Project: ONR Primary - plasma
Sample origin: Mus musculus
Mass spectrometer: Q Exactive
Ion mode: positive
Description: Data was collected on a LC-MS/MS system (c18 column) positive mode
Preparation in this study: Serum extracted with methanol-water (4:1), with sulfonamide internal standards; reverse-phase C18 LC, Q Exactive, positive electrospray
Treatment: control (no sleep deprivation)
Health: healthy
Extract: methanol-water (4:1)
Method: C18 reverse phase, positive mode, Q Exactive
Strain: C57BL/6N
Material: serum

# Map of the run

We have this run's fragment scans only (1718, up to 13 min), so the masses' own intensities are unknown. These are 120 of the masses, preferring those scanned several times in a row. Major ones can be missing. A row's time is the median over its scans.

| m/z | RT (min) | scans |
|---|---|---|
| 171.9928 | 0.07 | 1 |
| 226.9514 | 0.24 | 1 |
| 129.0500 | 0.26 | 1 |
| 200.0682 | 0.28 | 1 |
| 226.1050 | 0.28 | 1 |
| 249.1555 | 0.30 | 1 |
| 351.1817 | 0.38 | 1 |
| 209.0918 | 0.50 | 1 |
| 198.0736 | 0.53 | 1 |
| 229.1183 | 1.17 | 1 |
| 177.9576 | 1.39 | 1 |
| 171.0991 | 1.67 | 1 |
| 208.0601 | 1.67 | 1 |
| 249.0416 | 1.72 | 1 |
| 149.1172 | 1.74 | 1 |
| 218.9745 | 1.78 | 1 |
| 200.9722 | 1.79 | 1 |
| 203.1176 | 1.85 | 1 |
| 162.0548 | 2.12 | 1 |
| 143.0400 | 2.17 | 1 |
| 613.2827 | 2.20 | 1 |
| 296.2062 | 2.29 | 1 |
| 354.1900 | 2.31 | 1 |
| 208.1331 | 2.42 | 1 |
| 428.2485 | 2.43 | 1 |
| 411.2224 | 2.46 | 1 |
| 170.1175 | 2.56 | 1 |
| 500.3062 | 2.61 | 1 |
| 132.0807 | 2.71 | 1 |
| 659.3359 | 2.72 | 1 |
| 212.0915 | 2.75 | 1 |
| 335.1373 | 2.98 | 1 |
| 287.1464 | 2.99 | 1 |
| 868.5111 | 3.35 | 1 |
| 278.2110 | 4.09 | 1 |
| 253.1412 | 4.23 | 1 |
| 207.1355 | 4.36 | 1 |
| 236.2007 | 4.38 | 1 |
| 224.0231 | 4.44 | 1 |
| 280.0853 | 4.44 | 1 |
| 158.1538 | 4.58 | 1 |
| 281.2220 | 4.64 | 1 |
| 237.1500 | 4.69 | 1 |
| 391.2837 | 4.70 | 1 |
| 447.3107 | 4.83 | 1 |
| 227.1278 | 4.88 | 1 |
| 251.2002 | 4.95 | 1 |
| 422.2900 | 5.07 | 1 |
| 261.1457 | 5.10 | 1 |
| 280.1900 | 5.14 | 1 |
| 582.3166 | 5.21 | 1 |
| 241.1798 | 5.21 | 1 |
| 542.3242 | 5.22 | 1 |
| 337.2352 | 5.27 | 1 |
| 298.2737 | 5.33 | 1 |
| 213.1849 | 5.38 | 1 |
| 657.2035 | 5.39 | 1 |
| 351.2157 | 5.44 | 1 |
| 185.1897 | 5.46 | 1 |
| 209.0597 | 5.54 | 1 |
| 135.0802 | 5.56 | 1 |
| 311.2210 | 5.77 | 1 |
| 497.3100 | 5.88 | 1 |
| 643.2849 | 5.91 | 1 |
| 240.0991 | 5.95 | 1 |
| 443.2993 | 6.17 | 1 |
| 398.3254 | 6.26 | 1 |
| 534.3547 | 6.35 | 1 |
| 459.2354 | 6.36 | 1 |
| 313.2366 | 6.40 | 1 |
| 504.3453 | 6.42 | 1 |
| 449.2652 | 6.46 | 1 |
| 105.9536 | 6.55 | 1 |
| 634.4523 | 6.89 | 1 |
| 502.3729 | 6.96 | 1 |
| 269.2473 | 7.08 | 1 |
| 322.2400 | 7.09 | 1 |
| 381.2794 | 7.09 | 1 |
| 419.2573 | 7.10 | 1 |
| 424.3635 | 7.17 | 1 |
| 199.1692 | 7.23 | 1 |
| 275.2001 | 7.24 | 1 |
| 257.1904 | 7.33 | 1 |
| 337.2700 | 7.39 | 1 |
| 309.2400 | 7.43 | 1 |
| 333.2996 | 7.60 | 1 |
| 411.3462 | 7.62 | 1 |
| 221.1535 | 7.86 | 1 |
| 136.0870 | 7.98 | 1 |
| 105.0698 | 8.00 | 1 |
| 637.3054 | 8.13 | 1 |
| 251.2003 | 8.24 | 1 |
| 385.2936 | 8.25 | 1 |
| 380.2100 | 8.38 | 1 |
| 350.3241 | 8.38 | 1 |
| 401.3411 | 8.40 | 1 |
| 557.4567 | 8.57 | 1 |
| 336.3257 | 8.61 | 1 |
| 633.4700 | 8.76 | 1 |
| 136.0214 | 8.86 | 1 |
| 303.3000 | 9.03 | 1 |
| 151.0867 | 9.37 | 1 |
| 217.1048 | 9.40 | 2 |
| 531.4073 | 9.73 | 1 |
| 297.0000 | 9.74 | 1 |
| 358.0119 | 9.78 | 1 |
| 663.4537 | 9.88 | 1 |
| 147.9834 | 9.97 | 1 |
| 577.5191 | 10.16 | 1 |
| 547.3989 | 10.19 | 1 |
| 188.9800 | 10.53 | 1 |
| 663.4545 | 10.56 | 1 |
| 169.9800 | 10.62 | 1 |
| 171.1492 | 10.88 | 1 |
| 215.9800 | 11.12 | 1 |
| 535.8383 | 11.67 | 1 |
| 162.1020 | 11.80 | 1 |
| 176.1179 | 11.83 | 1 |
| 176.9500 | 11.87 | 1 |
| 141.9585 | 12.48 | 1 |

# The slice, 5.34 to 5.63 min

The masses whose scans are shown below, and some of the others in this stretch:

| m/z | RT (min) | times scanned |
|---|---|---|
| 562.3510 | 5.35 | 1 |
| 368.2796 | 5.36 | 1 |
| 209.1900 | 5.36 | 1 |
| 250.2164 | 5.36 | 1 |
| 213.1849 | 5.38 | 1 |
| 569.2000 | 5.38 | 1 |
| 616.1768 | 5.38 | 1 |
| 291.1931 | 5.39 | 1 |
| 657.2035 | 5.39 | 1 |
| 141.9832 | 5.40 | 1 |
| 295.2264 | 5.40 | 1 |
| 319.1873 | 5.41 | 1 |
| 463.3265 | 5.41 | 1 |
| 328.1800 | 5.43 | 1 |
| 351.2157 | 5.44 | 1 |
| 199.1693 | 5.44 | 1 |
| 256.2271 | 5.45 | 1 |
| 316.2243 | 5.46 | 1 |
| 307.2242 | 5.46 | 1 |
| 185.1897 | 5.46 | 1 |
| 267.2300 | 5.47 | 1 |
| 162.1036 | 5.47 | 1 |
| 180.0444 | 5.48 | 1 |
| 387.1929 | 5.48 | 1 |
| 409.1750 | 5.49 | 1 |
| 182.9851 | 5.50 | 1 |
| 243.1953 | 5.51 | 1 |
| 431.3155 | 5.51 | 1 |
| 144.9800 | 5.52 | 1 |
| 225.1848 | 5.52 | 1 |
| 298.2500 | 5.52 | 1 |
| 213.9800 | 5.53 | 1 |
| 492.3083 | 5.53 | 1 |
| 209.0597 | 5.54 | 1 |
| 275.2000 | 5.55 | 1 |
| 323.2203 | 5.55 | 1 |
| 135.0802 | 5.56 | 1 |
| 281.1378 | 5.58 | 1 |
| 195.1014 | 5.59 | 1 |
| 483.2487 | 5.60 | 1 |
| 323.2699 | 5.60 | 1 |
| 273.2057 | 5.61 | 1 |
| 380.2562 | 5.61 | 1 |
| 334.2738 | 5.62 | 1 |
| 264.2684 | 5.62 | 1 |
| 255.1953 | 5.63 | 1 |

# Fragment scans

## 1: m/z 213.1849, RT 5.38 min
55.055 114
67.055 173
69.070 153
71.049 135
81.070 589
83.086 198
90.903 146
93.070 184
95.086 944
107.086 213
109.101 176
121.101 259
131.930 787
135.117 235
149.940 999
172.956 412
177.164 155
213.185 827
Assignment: Likely formula C13H24O2 ([M+H]+, ion C13H25O2+). Confidence 0.87.
Peaks: 213.185 C13H25O2+ (precursor); 177.164 C13H21+ (loss of 2 H2O); 135.117 C10H15+; 109.101 C8H13+ (loss of C5H12O2); 107.086 C8H11+; 95.086 C7H11+ (loss of C6H14O2); 93.070 C7H9+; 83.086 C6H11+ (loss of C7H14O2); 81.070 C6H9+ (loss of C7H16O2); 71.049 C4H7O+ (loss of C9H18O); 69.070 C5H9+ (loss of C8H16O2); 67.055 C5H7+ (loss of C8H18O2); 55.055 C4H7+ (loss of C9H18O2)

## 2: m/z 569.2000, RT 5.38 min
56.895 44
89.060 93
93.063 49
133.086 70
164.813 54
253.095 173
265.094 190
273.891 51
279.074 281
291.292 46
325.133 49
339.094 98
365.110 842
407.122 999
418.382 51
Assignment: Low-mass fragments fit 133.086 C6H13O3+, 89.060 C4H9O2+. No confident formula. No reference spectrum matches.

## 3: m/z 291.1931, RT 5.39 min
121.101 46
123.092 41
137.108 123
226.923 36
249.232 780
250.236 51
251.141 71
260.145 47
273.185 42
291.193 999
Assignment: Composition C16H28NaO3+; not identified further. Another ion of the same compound would help confirm this.

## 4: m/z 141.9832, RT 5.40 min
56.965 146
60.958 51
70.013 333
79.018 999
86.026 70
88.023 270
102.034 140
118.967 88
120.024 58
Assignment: Low-mass fragments fit 79.018 C5H3O+. No confident formula. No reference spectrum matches.

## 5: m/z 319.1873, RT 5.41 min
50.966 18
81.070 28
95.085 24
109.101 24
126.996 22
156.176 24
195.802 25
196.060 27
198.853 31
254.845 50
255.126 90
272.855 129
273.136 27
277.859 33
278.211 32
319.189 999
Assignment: Low-mass fragments fit 109.101 C8H13+, 95.085 C7H11+, 81.070 C6H9+. No confident formula. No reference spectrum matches.

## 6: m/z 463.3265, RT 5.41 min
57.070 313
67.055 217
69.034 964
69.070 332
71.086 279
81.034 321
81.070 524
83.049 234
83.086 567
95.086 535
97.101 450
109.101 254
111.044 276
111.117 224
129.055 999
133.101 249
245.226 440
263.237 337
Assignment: Likely formula C24H46O8 ([M+H]+, ion C24H47O8+). Confidence 0.78.
Peaks: 245.226 C18H29+; 133.101 C10H13+; 129.055 C6H9O3+; 111.117 C8H15+; 111.044 C6H7O2+; 109.101 C8H13+; 97.101 C7H13+; 95.086 C7H11+; 83.086 C6H11+; 83.049 C5H7O+; 81.070 C6H9+; 81.034 C5H5O+; 71.086 C5H11+; 69.070 C5H9+; 69.034 C4H5O+; 67.055 C5H7+; 57.070 C4H9+
Structure candidates for C24H46O8 [M+H]+, most likely first: CCCCCCCCC1OC1CCCCCCCC(=O)OCC(O)C(O)C(O)C(O)CO 0.09; CCCCCCCCC(O)C(O)CCCCCCCC(=O)OCC(O)C1OCC(O)C1O (in silico) 0.07; other 0.84

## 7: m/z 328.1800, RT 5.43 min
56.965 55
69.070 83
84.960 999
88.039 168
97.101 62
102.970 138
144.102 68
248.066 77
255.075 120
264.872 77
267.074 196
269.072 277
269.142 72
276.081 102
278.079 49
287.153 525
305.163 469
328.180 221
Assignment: Low-mass fragments fit 144.102 C7H14NO2+, 97.101 C7H13+, 88.039 C3H6NO2+, 69.070 C5H9+. No confident formula. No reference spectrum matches.

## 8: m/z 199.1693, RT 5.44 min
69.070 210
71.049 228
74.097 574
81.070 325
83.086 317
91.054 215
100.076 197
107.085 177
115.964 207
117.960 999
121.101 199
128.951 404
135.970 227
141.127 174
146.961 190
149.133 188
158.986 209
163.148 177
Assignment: Likely formula C12H22O2 ([M+H]+, ion C12H23O2+). Much of the strong signal is not assigned to this ion.

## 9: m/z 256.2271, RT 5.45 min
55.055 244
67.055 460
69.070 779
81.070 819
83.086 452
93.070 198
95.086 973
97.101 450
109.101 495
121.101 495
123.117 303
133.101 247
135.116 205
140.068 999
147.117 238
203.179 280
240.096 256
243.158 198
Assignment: Likely formula C15H26O2 ([M+NH4]+, ion C15H30NO2+). Confidence 0.86.
Peaks: 203.179 C15H23+ (loss of 2 H2O + NH3); 135.116 C10H15+; 133.101 C10H13+; 123.117 C9H15+ (loss of C6H15NO2); 121.101 C9H13+; 109.101 C8H13+ (loss of C7H17NO2); 97.101 C7H13+ (loss of C8H17NO2); 95.086 C7H11+ (loss of C8H19NO2); 93.070 C7H9+; 83.086 C6H11+ (loss of C9H19NO2); 81.070 C6H9+ (loss of C9H21NO2); 69.070 C5H9+ (loss of C10H21NO2); 67.055 C5H7+ (loss of C10H23NO2); 55.055 C4H7+

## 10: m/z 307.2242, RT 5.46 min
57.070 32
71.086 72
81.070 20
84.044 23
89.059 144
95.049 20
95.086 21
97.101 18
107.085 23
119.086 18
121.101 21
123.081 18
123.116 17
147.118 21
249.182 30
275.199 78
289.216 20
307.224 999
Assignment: Ion formula probably C17H32NaO3+. A better scan would help confirm this. Confidence 0.69.
Peaks: 307.224 C17H32NaO3+ (precursor); 249.182 C14H26NaO2+ (loss of C3H6O); 123.116 C9H15+ (loss of C8H17NaO3); 123.081 C8H11O+; 121.101 C9H13+; 119.086 C9H11+; 107.085 C8H11+; 97.101 C7H13+; 95.086 C7H11+; 95.049 C6H7O+; 81.070 C6H9+; 71.086 C5H11+; 57.070 C4H9+

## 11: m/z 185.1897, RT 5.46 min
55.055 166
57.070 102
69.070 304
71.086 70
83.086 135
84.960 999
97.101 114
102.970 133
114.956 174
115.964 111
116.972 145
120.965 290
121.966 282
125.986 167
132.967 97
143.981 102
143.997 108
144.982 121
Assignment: Ion formula probably C12H25O+. Much of the strong signal is not assigned to this ion.

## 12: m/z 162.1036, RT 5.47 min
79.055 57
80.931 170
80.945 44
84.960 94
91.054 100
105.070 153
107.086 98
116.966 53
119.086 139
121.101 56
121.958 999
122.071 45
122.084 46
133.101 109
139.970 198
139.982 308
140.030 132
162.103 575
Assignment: Low-mass fragments fit 133.101 C10H13+, 121.101 C9H13+, 119.086 C9H11+, 107.086 C8H11+, 105.070 C8H9+, 91.054 C7H7+, 79.055 C6H7+. No confident formula. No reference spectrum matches.

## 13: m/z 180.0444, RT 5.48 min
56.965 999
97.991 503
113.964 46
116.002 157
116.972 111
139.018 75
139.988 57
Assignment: Reads as calcium adduct ion (CaC6H10N3O+). Confidence 0.94.

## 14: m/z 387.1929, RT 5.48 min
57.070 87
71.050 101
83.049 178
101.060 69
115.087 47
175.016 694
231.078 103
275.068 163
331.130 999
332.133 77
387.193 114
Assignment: Ion formula probably C21H27N2O5+.

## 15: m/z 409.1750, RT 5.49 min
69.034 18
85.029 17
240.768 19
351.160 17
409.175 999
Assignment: Ion formula probably C21H26N2NaO5+. Another ion of the same compound would help confirm this.

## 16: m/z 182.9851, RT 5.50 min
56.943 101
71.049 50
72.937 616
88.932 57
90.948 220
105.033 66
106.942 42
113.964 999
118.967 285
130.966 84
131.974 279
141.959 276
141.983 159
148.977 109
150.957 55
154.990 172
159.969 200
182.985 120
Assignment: Likely inorganic or metal-containing ion. Confidence 0.80.

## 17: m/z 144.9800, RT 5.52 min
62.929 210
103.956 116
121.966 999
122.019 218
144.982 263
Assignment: Likely inorganic or metal-containing ion. Confidence 0.80.

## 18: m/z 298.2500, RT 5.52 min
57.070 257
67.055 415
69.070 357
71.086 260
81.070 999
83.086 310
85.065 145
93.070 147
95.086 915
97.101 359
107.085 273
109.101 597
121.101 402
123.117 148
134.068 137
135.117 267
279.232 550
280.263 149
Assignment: Low-mass fragments fit 135.117 C10H15+, 123.117 C9H15+, 121.101 C9H13+, 109.101 C8H13+, 107.085 C8H11+, 97.101 C7H13+, 95.086 C7H11+, 93.070 C7H9+, 85.065 C5H9O+, 83.086 C6H11+, 81.070 C6H9+, 71.086 C5H11+, 69.070 C5H9+, 67.055 C5H7+, 57.070 C4H9+. No confident formula. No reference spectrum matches.

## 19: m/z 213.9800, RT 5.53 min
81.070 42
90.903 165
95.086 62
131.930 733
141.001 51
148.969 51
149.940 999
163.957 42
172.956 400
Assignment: Likely inorganic or metal-containing ion. Confidence 0.80.

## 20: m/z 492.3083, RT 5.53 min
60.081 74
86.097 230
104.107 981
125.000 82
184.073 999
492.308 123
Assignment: lysophosphatidylcholine; LPC 16:2; C24H46NO7P; [M+H]+.
Peaks: 492.308 C24H47NO7P+ (precursor); 184.073 C5H15NO4P+; 125.000 C2H6O4P+; 104.107 C5H14NO+; 86.097 C5H12N+; 60.081 C3H10N+

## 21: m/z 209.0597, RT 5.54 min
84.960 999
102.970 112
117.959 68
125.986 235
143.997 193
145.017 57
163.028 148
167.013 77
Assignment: Reads as calcium adduct ion (CaC8H13N2O2+). Confidence 0.62.

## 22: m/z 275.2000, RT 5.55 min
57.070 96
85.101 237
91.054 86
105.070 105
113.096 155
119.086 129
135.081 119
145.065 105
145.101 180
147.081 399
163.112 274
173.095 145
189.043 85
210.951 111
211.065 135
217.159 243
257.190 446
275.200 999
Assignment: Composition C18H27O2+; not identified further. Confidence 0.99.
Peaks: 275.200 C18H27O2+ (precursor); 257.190 C18H25O+ (loss of H2O); 217.159 C15H21O+ (loss of C3H6O); 173.095 C12H13O+ (loss of C6H14O); 163.112 C11H15O+ (loss of C7H12O); 147.081 C10H11O+ (loss of C8H16O); 145.101 C11H13+ (loss of C7H14O2); 145.065 C10H9O+ (loss of C8H18O); 135.081 C9H11O+ (loss of C9H16O); 119.086 C9H11+ (loss of C9H16O2); 113.096 C7H13O+ (loss of C11H14O); 105.070 C8H9+ (loss of C10H18O2); 91.054 C7H7+ (loss of C11H20O2); 85.101 C6H13+ (loss of C12H14O2); 57.070 C4H9+

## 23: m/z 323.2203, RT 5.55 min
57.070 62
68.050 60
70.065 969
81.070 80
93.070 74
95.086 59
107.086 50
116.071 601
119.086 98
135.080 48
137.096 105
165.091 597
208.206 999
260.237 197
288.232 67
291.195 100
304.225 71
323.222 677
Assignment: Losses from the precursor: CH4O to 291.195. Low-mass fragments fit 137.096 C9H13O+, 119.086 C9H11+, 116.071 C5H10NO2+, 95.086 C7H11+, 93.070 C7H9+, 81.070 C6H9+, 70.065 C4H8N+, 68.050 C4H6N+, 57.070 C4H9+. Possible markers: 70.065 (proline immonium). No confident formula. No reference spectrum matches.

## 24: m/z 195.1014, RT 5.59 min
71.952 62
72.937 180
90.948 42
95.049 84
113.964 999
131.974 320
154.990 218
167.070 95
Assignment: Likely formula C11H14O3 ([M+H]+, ion C11H15O3+). Much of the strong signal is not assigned to this ion.

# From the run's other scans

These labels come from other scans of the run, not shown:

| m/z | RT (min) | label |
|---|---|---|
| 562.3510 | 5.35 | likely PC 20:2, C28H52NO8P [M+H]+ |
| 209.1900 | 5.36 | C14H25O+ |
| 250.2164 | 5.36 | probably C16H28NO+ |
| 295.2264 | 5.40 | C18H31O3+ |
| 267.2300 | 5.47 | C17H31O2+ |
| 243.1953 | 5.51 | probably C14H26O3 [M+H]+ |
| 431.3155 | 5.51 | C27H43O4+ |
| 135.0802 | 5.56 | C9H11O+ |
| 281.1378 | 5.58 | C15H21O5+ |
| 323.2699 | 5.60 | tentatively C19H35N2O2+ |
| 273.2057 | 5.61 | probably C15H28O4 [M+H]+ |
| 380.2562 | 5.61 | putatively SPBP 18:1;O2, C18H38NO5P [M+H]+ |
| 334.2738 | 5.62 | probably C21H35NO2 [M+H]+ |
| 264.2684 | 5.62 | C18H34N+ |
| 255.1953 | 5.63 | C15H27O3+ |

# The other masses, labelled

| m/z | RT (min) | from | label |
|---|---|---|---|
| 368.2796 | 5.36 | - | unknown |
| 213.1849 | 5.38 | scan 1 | probably C13H24O2 [M+H]+ |
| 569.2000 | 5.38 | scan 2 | unknown |
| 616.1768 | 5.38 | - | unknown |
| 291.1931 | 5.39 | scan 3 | probably C16H28NaO3+ |
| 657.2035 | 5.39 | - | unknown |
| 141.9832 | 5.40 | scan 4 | unknown |
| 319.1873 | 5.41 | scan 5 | unknown |
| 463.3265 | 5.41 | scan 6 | probably C24H46O8 [M+H]+ |
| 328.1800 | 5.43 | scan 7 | unknown |
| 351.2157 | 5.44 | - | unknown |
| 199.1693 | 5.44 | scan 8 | probably C12H22O2 [M+H]+ (the spectrum may be mixed) |
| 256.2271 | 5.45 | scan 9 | probably C15H26O2 [M+NH4]+ |
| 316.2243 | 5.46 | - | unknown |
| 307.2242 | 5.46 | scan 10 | tentatively C17H32NaO3+ |
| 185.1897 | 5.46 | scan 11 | tentatively C12H25O+ (the spectrum may be mixed) |
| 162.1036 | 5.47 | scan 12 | unknown |
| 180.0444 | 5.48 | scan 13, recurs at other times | probably a calcium adduct ion (perhaps background, or a peak's tail) |
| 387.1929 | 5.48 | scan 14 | tentatively C21H27N2O5+ |
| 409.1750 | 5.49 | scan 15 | tentatively C21H26N2NaO5+ |
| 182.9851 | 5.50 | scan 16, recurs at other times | probably an inorganic or metal-containing ion (perhaps background, or a peak's tail) |
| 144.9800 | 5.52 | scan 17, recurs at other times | probably an inorganic or metal-containing ion (perhaps background, or a peak's tail) |
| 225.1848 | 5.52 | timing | probably [M+H-H2O]+ of the molecule that gives 243.1953 (C14H26O3) |
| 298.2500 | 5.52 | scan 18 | unknown |
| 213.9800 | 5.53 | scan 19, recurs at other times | probably an inorganic or metal-containing ion (perhaps background, or a peak's tail) |
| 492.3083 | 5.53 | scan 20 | LPC 16:2, C24H46NO7P [M+H]+ |
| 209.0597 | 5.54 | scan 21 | probably a calcium adduct ion |
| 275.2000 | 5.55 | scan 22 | C18H27O2+ |
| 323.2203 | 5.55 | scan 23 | unknown |
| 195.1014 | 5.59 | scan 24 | probably C11H14O3 [M+H]+ (the spectrum may be mixed) |
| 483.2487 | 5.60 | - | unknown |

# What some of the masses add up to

- At 5.51 min, 2 masses probably come from one molecule, C14H26O3: 243.1953 [M+H]+ and 225.1848 [M+H-H2O]+.